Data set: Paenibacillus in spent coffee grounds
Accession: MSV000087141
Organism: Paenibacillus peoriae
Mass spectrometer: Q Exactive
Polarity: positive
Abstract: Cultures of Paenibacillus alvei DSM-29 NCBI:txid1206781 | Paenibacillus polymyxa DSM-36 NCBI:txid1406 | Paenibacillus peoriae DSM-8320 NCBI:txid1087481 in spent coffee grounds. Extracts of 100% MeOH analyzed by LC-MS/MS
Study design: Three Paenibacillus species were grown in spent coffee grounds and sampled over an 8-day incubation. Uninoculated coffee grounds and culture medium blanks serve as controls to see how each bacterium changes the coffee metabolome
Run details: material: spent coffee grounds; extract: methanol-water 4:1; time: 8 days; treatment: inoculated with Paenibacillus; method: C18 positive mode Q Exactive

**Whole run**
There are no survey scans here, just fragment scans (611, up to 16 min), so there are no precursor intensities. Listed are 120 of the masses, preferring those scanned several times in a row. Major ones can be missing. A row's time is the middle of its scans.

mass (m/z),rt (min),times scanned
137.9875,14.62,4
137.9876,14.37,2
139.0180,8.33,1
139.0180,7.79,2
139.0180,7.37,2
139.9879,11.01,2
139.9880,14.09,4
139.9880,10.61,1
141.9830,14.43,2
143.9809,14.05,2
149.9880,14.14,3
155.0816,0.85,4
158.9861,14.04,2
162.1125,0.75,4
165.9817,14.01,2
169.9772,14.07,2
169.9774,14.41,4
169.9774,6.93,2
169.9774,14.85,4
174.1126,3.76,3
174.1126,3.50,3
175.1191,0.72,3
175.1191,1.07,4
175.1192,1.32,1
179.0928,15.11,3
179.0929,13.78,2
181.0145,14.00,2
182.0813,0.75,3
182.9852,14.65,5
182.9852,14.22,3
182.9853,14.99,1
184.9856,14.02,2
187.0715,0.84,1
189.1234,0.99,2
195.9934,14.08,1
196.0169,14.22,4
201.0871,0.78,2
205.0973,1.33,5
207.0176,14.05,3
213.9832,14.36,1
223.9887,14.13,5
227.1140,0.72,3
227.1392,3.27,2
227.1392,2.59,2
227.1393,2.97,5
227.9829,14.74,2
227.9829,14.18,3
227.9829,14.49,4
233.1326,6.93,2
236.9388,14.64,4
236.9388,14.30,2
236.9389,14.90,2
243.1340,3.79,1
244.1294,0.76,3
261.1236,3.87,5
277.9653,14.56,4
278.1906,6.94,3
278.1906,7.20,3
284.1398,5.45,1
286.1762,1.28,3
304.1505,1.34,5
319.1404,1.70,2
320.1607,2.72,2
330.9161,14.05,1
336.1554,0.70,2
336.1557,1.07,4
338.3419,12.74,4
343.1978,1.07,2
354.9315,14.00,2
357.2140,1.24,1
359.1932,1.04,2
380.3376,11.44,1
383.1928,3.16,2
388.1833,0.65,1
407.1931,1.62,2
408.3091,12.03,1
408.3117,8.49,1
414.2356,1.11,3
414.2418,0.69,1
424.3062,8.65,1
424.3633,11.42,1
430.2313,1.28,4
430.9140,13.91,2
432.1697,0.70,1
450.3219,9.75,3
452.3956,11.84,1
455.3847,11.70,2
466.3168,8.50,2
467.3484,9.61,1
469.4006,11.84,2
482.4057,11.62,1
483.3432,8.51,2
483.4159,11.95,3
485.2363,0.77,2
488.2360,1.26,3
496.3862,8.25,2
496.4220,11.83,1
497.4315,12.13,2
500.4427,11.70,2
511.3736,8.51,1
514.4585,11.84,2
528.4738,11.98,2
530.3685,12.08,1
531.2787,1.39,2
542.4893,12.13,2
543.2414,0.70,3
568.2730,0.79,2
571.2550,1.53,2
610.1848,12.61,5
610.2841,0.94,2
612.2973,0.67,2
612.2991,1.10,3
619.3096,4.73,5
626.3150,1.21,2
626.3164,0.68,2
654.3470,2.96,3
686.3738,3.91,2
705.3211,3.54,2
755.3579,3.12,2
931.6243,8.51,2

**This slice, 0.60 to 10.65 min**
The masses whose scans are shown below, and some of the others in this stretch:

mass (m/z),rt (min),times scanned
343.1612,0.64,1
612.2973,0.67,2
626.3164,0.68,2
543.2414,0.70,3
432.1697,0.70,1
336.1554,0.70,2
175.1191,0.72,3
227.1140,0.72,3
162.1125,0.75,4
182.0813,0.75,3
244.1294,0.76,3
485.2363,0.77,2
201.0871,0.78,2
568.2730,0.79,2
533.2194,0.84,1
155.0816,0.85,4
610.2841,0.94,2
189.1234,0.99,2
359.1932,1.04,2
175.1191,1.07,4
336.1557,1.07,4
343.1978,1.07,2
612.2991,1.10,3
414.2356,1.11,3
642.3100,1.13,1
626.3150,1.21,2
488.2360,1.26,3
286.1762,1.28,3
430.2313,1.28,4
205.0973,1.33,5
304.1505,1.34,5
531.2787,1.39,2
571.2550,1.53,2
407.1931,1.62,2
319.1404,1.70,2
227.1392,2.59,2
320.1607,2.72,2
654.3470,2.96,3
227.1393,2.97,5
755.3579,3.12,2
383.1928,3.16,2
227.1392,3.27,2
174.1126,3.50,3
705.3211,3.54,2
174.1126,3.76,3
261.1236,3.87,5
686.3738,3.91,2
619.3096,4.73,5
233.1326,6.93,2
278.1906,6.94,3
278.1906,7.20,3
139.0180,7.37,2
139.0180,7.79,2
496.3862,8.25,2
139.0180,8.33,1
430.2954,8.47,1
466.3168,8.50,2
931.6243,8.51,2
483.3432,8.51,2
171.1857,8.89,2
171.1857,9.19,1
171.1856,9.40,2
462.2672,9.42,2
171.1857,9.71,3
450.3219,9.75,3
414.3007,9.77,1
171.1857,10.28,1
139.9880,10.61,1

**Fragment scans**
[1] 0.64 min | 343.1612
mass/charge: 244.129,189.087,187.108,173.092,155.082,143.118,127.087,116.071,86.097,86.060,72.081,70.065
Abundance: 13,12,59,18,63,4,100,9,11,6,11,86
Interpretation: Best ion formula, uncertain: C14H23N4O6+.
Annotated peaks: m/z 244.129 C10H18N3O4+ loss of C4H5NO2; m/z 189.087 C7H13N2O4+; m/z 187.108 C8H15N2O3+; m/z 173.092 C7H13N2O3+; m/z 155.082 C7H11N2O2+; m/z 143.118 C7H15N2O+; m/z 127.087 C6H11N2O+; m/z 116.071 C5H10NO2+; m/z 86.097 C5H12N+; m/z 86.060 C4H8NO+; m/z 72.081 C4H10N+; m/z 70.065 C4H8N+

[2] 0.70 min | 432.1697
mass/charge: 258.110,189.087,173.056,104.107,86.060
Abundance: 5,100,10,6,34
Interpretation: Small ions: 173.056 C6H9N2O4+, 104.107 C5H14NO+, 86.060 C4H8NO+. No confident formula. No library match.

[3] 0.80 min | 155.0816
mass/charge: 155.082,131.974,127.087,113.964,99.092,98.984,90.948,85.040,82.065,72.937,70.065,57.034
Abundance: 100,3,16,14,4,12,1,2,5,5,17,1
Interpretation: Composition C7H11N2O2+; not identified further. Possibly formed in the source.
Annotated peaks: m/z 155.082 C7H11N2O2+ (precursor); m/z 127.087 C6H11N2O+ loss of CO; m/z 99.092 C5H11N2+ loss of C2O2; m/z 85.040 C3H5N2O+ loss of C4H6O; m/z 82.065 C5H8N+ loss of C2H3NO2; m/z 70.065 C4H8N+ loss of C3H3NO2; m/z 57.034 C3H5O+ loss of C4H6N2O

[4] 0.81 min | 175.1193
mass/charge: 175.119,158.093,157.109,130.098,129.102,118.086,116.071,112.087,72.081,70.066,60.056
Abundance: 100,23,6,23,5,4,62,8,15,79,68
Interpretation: Level 2: Arginine | C6H14N4O2 | [M+H]+ | C(CCNC(=N)N)C(N)C(=O)O.
Annotated peaks: m/z 175.119 C6H15N4O2+ (precursor); m/z 158.093 C6H12N3O2+ loss of NH3; m/z 157.109 C6H13N4O+ loss of H2O; m/z 130.098 C5H12N3O+ loss of CH3NO; m/z 116.071 C5H10NO2+ from *CCCC(N)C(=O)O; m/z 112.087 C5H10N3+ loss of CH5NO2; m/z 72.081 C4H10N+; m/z 70.066 C4H8N+

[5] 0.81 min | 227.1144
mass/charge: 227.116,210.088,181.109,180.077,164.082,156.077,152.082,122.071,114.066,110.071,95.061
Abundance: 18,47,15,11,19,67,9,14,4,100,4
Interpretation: Putatively Carnosine (C9H14N4O3, [M+H]+): NCCC(=O)NC(Cc1c[nH]cn1)C(=O)O.
Annotated peaks: m/z 227.116 C9H15N4O3+ (precursor); m/z 210.088 C9H12N3O3+ loss of NH3; m/z 181.109 C8H13N4O+ loss of CH2O2; m/z 180.077 C8H10N3O2+ loss of CH5NO; m/z 164.082 C8H10N3O+ loss of CH5NO2; m/z 156.077 C6H10N3O2+ from *NC(Cc1c[nH]cn1)C(=O)O; m/z 152.082 C7H10N3O+ loss of C2H5NO2; m/z 122.071 C6H8N3+; m/z 110.071 C5H8N3+ histidine immonium; m/z 95.061 C5H7N2+

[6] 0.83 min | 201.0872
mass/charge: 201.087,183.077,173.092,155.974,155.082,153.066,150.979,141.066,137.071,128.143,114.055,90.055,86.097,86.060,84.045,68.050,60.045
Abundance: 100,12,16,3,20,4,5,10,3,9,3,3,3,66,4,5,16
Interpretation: Composition C8H13N2O4+; not identified further.
Annotated peaks: m/z 201.087 C8H13N2O4+ (precursor); m/z 183.077 C8H11N2O3+ loss of H2O; m/z 173.092 C7H13N2O3+ loss of CO; m/z 155.082 C7H11N2O2+ loss of CH2O2; m/z 153.066 C7H9N2O2+ loss of CH4O2; m/z 141.066 C6H9N2O2+ loss of C2H4O2; m/z 137.071 C7H9N2O+ loss of CH2O2 + H2O; m/z 114.055 C5H8NO2+ loss of C3H5NO2; m/z 90.055 C3H8NO2+; m/z 86.097 C5H12N+; m/z 86.060 C4H8NO+; m/z 84.045 C4H6NO+; m/z 68.050 C4H6N+; m/z 60.045 C2H6NO+

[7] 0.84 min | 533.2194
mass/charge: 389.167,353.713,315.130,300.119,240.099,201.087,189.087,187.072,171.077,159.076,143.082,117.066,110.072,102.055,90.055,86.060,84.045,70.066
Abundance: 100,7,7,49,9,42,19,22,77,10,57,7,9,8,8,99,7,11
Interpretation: Small ions: 171.077 C7H11N2O3+, 159.076 C6H11N2O3+, 143.082 C6H11N2O2+, 117.066 C4H9N2O2+, 110.072 C5H8N3+, 102.055 C4H8NO2+, 90.055 C3H8NO2+, 86.060 C4H8NO+, 84.045 C4H6NO+, 70.066 C4H8N+. No confident formula. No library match.

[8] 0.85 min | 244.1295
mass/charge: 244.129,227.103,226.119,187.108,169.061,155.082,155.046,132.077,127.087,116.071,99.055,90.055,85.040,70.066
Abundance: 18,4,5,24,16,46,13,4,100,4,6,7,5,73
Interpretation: Composition C10H18N3O4+; not identified further. Possibly formed in the source.
Annotated peaks: m/z 244.129 C10H18N3O4+ (precursor); m/z 227.103 C10H15N2O4+ loss of NH3; m/z 226.119 C10H16N3O3+ loss of H2O; m/z 187.108 C8H15N2O3+ loss of C2H3NO; m/z 169.061 C7H9N2O3+ loss of C3H9NO; m/z 155.082 C7H11N2O2+ loss of C3H7NO2; m/z 155.046 C6H7N2O3+ loss of C4H11NO; m/z 132.077 C4H10N3O2+; m/z 127.087 C6H11N2O+; m/z 116.071 C5H10NO2+; m/z 99.055 C4H7N2O+; m/z 90.055 C3H8NO2+; m/z 85.040 C3H5N2O+; m/z 70.066 C4H8N+

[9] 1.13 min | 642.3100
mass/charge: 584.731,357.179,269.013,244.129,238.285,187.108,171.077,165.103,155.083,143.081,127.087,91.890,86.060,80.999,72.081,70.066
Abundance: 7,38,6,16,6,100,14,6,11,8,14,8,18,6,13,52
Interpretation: Ion C27H44N7O11+, likely [M+H]+ of C27H43N7O11; structure open.
Annotated peaks: m/z 244.129 C10H18N3O4+; m/z 187.108 C8H15N2O3+; m/z 171.077 C7H11N2O3+; m/z 165.103 C9H13N2O+; m/z 155.083 C7H11N2O2+; m/z 143.081 C6H11N2O2+; m/z 127.087 C6H11N2O+; m/z 86.060 C4H8NO+; m/z 72.081 C4H10N+; m/z 70.066 C4H8N+

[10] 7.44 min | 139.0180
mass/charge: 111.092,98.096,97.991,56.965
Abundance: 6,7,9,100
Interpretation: Reads as inorganic or metal-containing ion. This scan alone may not settle the call.

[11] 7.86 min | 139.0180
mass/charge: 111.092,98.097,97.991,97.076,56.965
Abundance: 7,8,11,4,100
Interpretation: No confident formula. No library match.

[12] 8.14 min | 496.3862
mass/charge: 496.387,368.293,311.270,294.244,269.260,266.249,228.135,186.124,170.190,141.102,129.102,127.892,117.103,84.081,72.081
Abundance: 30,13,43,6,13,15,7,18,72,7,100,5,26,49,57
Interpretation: Candidate ion formulas, none certain: C26H50N5O4+ 0.54. If right, neutral C26H49N5O4, [M+H]+. If C26H50N5O4+: assigned ions: 311.270 C18H35N2O2+, 269.260 C16H33N2O+, 228.135 C10H18N3O3+, 186.124 C8H16N3O2+, 170.190 C11H24N+, 141.102 C7H13N2O+, 129.102 C6H13N2O+, 117.103 C5H13N2O+, 84.081 C5H10N+, 72.081 C4H10N+. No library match.

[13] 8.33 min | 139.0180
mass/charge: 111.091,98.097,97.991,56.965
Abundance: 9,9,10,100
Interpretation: No confident formula. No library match.

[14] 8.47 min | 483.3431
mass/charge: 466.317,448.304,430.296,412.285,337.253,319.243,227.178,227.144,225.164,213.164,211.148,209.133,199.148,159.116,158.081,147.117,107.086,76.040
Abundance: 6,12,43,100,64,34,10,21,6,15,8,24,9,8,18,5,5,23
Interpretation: Level 3: C26H43NO6 | [M+NH4]+ | glycocholic acid or isomer | C1C2C(C(O)CC3CC(O)CCC32C)C2CCC(C(C)CCC(=O)NCC(=O)O)C2(C)C1O.
Annotated peaks: m/z 430.296 C26H40NO4+ loss of 2 H2O + NH3; m/z 412.285 C26H38NO3+; m/z 337.253 C24H33O+; m/z 319.243 C24H31+; m/z 227.144 C16H19O+; m/z 225.164 C17H21+; m/z 213.164 C16H21+; m/z 211.148 C16H19+; m/z 209.133 C16H17+; m/z 199.148 C15H19+; m/z 159.116 C12H15+; m/z 158.081 C7H12NO3+; m/z 147.117 C11H15+; m/z 107.086 C8H11+; m/z 76.040 C2H6NO2+

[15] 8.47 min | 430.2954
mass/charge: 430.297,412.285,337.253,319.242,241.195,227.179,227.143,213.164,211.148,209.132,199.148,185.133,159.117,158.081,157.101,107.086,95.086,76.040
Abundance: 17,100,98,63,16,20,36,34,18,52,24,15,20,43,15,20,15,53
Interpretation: Comes out with scan 14, and together they fit one molecule, C26H43NO6, as [M+NH4]+ there and [M+H-2H2O]+ here. The ion is then C26H40NO4+.
Annotated peaks: m/z 430.297 C26H40NO4+ (precursor); m/z 412.285 C26H38NO3+ loss of H2O; m/z 337.253 C24H33O+ loss of C2H7NO3; m/z 319.242 C24H31+; m/z 241.195 C18H25+; m/z 227.143 C16H19O+; m/z 213.164 C16H21+; m/z 211.148 C16H19+; m/z 209.132 C16H17+; m/z 199.148 C15H19+; m/z 185.133 C14H17+; m/z 159.117 C12H15+; m/z 158.081 C7H12NO3+; m/z 157.101 C12H13+; m/z 107.086 C8H11+; m/z 95.086 C7H11+; m/z 76.040 C2H6NO2+

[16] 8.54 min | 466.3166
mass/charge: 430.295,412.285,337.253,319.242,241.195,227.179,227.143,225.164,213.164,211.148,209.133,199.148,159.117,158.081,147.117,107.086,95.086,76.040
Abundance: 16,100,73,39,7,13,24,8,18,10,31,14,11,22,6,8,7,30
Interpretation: Appears at about the same time as scan 14, and the two masses fit one molecule, C26H43NO6, as [M+NH4]+ there and [M+H]+ here. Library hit: glycocholic acid; C26H43NO6; [M+H]+; CC(CCC(=O)NCC(=O)O)C1CCC2C3C(O)CC4CC(O)CCC4(C)C3CC(O)C12C.
Annotated peaks: m/z 430.295 C26H40NO4+ loss of 2 H2O; m/z 412.285 C26H38NO3+ loss of 3 H2O; m/z 337.253 C24H33O+; m/z 319.242 C24H31+; m/z 241.195 C18H25+; m/z 227.179 C17H23+; m/z 227.143 C16H19O+; m/z 225.164 C17H21+; m/z 213.164 C16H21+; m/z 211.148 C16H19+; m/z 209.133 C16H17+; m/z 199.148 C15H19+; m/z 159.117 C12H15+; m/z 158.081 C7H12NO3+ from *C(C)CCC(=O)NCC(=O)O; m/z 147.117 C11H15+; m/z 107.086 C8H11+; m/z 95.086 C7H11+; m/z 76.040 C2H6NO2+

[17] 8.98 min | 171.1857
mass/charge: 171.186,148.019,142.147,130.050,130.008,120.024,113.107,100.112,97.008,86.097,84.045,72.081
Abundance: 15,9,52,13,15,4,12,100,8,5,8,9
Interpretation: Ion C10H23N2+, likely [M+H]+ of C10H22N2; structure open.
Annotated peaks: m/z 171.186 C10H23N2+ (precursor); m/z 113.107 C6H13N2+ loss of C4H10; m/z 100.112 C6H14N+ loss of C4H9N; m/z 86.097 C5H12N+ loss of C5H11N; m/z 72.081 C4H10N+ loss of C6H13N

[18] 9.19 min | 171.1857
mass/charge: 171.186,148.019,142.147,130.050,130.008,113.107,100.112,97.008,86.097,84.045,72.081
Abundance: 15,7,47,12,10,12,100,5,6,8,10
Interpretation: Ion C10H23N2+, likely [M+H]+ of C10H22N2; structure open.
Annotated peaks: m/z 171.186 C10H23N2+ (precursor); m/z 113.107 C6H13N2+ loss of C4H10; m/z 100.112 C6H14N+ loss of C4H9N; m/z 86.097 C5H12N+ loss of C5H11N; m/z 72.081 C4H10N+ loss of C6H13N

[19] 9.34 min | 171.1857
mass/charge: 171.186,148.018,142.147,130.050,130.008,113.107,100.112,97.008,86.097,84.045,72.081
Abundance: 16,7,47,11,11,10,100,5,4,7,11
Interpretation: Ion C10H23N2+, likely [M+H]+ of C10H22N2; structure open.
Annotated peaks: m/z 171.186 C10H23N2+ (precursor); m/z 113.107 C6H13N2+ loss of C4H10; m/z 100.112 C6H14N+ loss of C4H9N; m/z 86.097 C5H12N+ loss of C5H11N; m/z 72.081 C4H10N+ loss of C6H13N

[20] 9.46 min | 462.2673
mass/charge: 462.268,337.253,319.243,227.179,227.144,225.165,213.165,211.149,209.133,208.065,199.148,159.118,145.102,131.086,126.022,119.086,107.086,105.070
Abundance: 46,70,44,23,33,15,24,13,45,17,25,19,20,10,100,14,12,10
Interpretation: Best ion formula, uncertain: C26H40NO4S+.
Annotated peaks: m/z 462.268 C26H40NO4S+ (precursor); m/z 337.253 C24H33O+; m/z 319.243 C24H31+; m/z 227.179 C17H23+; m/z 227.144 C16H19O+; m/z 213.165 C16H21+; m/z 211.149 C16H19+; m/z 209.133 C16H17+; m/z 208.065 C7H14NO4S+; m/z 199.148 C15H19+; m/z 159.118 C12H15+; m/z 145.102 C11H13+; m/z 131.086 C10H11+; m/z 126.022 C2H8NO3S+; m/z 119.086 C9H11+; m/z 107.086 C8H11+; m/z 105.070 C8H9+

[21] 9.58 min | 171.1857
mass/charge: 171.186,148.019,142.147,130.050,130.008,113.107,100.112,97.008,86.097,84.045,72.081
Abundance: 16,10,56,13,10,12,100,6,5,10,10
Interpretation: Ion C10H23N2+, likely [M+H]+ of C10H22N2; structure open.
Possible structures for C10H22N2 [M+H]+ (probability): N,N,N',N'-tetraethylethene-1,2-diamine, CCN(C=CN(CC)CC)CC (17%); not listed (83%)
Annotated peaks: m/z 171.186 C10H23N2+ (precursor); m/z 113.107 C6H13N2+ loss of C4H10; m/z 100.112 C6H14N+ loss of C4H9N; m/z 86.097 C5H12N+ loss of C5H11N; m/z 72.081 C4H10N+ loss of C6H13N

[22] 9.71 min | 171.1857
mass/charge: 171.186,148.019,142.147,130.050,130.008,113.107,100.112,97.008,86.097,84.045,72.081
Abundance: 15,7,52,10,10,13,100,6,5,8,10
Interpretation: Ion C10H23N2+, likely [M+H]+ of C10H22N2; structure open.
Annotated peaks: m/z 171.186 C10H23N2+ (precursor); m/z 113.107 C6H13N2+ loss of C4H10; m/z 100.112 C6H14N+ loss of C4H9N; m/z 86.097 C5H12N+ loss of C5H11N; m/z 72.081 C4H10N+ loss of C6H13N

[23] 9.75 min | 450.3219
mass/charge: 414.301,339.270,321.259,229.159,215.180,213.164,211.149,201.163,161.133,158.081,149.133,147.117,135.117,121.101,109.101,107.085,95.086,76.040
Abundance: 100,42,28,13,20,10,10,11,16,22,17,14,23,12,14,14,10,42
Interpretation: C26H43NO5, seen as [M+H]+. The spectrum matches Glycoursodeoxycholic acid, CC(CCC(=O)NCC(=O)O)C1CCC2C3C(O)CC4CC(O)CCC4(C)C3CCC12C (MSI level 2). Alternative with the same formula: glycodeoxycholic acid (CC(CCC(=O)NCC(=O)O)C1CCC2C3CCC4CC(O)CCC4(C)C3CC(O)C12C).
Annotated peaks: m/z 414.301 C26H40NO3+ loss of 2 H2O; m/z 339.270 C24H35O+; m/z 229.159 C16H21O+; m/z 215.180 C16H23+; m/z 213.164 C16H21+; m/z 211.149 C16H19+; m/z 201.163 C15H21+; m/z 161.133 C12H17+; m/z 158.081 C7H12NO3+; m/z 149.133 C11H17+; m/z 147.117 C11H15+; m/z 135.117 C10H15+; m/z 121.101 C9H13+; m/z 109.101 C8H13+; m/z 107.085 C8H11+; m/z 95.086 C7H11+; m/z 76.040 C2H6NO2+

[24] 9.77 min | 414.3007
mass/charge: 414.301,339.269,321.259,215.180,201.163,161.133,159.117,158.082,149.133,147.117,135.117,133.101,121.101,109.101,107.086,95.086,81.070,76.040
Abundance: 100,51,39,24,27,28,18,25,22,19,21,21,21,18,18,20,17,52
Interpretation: Comes out with scan 23, and together they fit one molecule, C26H43NO5, as [M+H]+ there and [M+H-2H2O]+ here. The ion is then C26H40NO3+.
Annotated peaks: m/z 414.301 C26H40NO3+ (precursor); m/z 339.269 C24H35O+ loss of C2H5NO2; m/z 321.259 C24H33+ loss of C2H7NO3; m/z 215.180 C16H23+; m/z 201.163 C15H21+; m/z 161.133 C12H17+; m/z 159.117 C12H15+; m/z 158.082 C7H12NO3+; m/z 149.133 C11H17+; m/z 147.117 C11H15+; m/z 135.117 C10H15+; m/z 133.101 C10H13+; m/z 121.101 C9H13+; m/z 109.101 C8H13+; m/z 107.086 C8H11+; m/z 95.086 C7H11+; m/z 81.070 C6H9+; m/z 76.040 C2H6NO2+

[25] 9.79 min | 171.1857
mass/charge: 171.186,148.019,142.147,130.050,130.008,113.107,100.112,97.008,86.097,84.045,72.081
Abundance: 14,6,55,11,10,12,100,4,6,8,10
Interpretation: Ion C10H23N2+, likely [M+H]+ of C10H22N2; structure open.
Possible structures for C10H22N2 [M+H]+ (probability): N,N,N',N'-tetraethylethene-1,2-diamine, CCN(C=CN(CC)CC)CC (17%); not listed (83%)
Annotated peaks: m/z 171.186 C10H23N2+ (precursor); m/z 113.107 C6H13N2+ loss of C4H10; m/z 100.112 C6H14N+ loss of C4H9N; m/z 86.097 C5H12N+ loss of C5H11N; m/z 72.081 C4H10N+ loss of C6H13N

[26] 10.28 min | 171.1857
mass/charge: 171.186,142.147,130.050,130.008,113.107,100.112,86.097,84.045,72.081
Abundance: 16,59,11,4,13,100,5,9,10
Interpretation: Ion C10H23N2+, likely [M+H]+ of C10H22N2; structure open.
Possible structures for C10H22N2 [M+H]+ (probability): N,N,N',N'-tetraethylethene-1,2-diamine, CCN(C=CN(CC)CC)CC (17%); not listed (83%)
Annotated peaks: m/z 171.186 C10H23N2+ (precursor); m/z 113.107 C6H13N2+ loss of C4H10; m/z 100.112 C6H14N+ loss of C4H9N; m/z 86.097 C5H12N+ loss of C5H11N; m/z 72.081 C4H10N+ loss of C6H13N

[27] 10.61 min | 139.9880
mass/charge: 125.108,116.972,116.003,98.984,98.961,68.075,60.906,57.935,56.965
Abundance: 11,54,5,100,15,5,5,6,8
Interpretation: Reads as inorganic or metal-containing ion.

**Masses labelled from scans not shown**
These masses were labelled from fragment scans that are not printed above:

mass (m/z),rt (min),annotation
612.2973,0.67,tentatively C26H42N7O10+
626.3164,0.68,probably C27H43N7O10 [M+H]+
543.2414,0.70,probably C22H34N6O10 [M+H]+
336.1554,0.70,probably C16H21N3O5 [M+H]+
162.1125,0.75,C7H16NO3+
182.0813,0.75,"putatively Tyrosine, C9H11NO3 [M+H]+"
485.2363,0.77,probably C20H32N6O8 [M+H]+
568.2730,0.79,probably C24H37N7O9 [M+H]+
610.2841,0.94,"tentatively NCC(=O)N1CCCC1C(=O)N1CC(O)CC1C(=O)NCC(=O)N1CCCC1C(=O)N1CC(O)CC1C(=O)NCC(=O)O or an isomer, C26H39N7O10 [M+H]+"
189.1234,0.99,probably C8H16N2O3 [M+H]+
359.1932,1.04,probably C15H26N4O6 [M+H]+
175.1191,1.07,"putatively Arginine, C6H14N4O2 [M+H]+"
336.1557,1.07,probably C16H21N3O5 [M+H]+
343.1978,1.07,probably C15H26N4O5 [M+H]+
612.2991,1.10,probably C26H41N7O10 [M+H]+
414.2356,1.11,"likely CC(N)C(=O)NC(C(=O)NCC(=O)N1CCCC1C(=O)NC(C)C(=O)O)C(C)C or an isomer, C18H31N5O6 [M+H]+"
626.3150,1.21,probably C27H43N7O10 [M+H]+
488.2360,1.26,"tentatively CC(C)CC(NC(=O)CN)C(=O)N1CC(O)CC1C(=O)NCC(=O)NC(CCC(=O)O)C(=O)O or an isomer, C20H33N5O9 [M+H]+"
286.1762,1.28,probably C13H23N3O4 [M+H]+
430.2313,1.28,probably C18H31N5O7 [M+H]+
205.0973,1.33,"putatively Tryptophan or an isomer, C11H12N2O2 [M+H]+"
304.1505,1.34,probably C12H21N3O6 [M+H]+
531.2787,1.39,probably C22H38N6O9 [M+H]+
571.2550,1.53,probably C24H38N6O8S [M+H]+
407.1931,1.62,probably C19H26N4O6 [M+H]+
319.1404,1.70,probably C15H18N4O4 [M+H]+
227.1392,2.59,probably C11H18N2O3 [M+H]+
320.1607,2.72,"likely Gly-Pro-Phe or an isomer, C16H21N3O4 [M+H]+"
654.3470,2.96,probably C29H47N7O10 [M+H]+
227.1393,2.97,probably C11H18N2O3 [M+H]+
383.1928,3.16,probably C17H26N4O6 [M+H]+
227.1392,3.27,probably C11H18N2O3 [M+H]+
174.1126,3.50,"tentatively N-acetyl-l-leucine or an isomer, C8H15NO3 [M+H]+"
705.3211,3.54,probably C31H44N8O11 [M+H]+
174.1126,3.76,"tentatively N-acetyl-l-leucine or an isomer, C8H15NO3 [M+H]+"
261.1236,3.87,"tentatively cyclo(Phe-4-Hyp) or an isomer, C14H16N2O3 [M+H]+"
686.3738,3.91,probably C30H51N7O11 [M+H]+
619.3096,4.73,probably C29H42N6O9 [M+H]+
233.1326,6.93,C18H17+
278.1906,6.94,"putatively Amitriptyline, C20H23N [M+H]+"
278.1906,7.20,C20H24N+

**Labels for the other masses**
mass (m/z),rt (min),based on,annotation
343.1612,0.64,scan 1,tentatively C14H23N4O6+
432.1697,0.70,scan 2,unassigned
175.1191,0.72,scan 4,"putatively Arginine, C6H14N4O2 [M+H]+"
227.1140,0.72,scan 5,"putatively Carnosine, C9H14N4O3 [M+H]+"
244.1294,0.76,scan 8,C10H18N3O4+
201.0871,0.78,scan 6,C8H13N2O4+
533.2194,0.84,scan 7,unassigned
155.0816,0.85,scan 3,C7H11N2O2+
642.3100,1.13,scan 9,probably C27H43N7O11 [M+H]+
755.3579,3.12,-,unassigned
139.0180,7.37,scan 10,probably an inorganic or metal-containing ion
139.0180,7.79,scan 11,unassigned
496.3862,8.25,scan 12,unassigned
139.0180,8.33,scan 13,unassigned
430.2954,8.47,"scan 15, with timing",probably [M+H-2H2O]+ of the molecule that gives 466.3168 (putatively glycocholic acid)
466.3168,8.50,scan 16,"putatively glycocholic acid, C26H43NO6 [M+H]+"
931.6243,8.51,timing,probably [2M+H]+ of the molecule that gives 466.3168 (putatively glycocholic acid)
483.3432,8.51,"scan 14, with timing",probably [M+NH4]+ of the molecule that gives 466.3168 (putatively glycocholic acid)
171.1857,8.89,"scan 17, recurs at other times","probably C10H22N2 [M+H]+ (perhaps background, or a peak's tail)"
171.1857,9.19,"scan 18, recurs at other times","probably C10H22N2 [M+H]+ (perhaps background, or a peak's tail)"
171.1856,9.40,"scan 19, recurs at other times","probably C10H22N2 [M+H]+ (perhaps background, or a peak's tail)"
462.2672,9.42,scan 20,tentatively C26H40NO4S+
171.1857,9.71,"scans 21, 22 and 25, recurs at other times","probably C10H22N2 [M+H]+ (perhaps background, or a peak's tail)"
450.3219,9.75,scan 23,"putatively Glycoursodeoxycholic acid or an isomer, C26H43NO5 [M+H]+"
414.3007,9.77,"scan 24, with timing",probably [M+H-2H2O]+ of the molecule that gives 450.3219 (putatively Glycoursodeoxycholic acid or an isomer)
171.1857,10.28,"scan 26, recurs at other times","probably C10H22N2 [M+H]+ (perhaps background, or a peak's tail)"
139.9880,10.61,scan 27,probably an inorganic or metal-containing ion

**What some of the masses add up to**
- At 8.50 min, 4 masses probably come from one molecule, putatively glycocholic acid (C26H43NO6): 466.3168 [M+H]+, 483.3432 [M+NH4]+, 430.2954 [M+H-2H2O]+ and 931.6243 [2M+H]+.
- At 9.75 min, 2 masses probably come from one molecule, putatively Glycoursodeoxycholic acid or an isomer (C26H43NO5): 450.3219 [M+H]+ and 414.3007 [M+H-2H2O]+.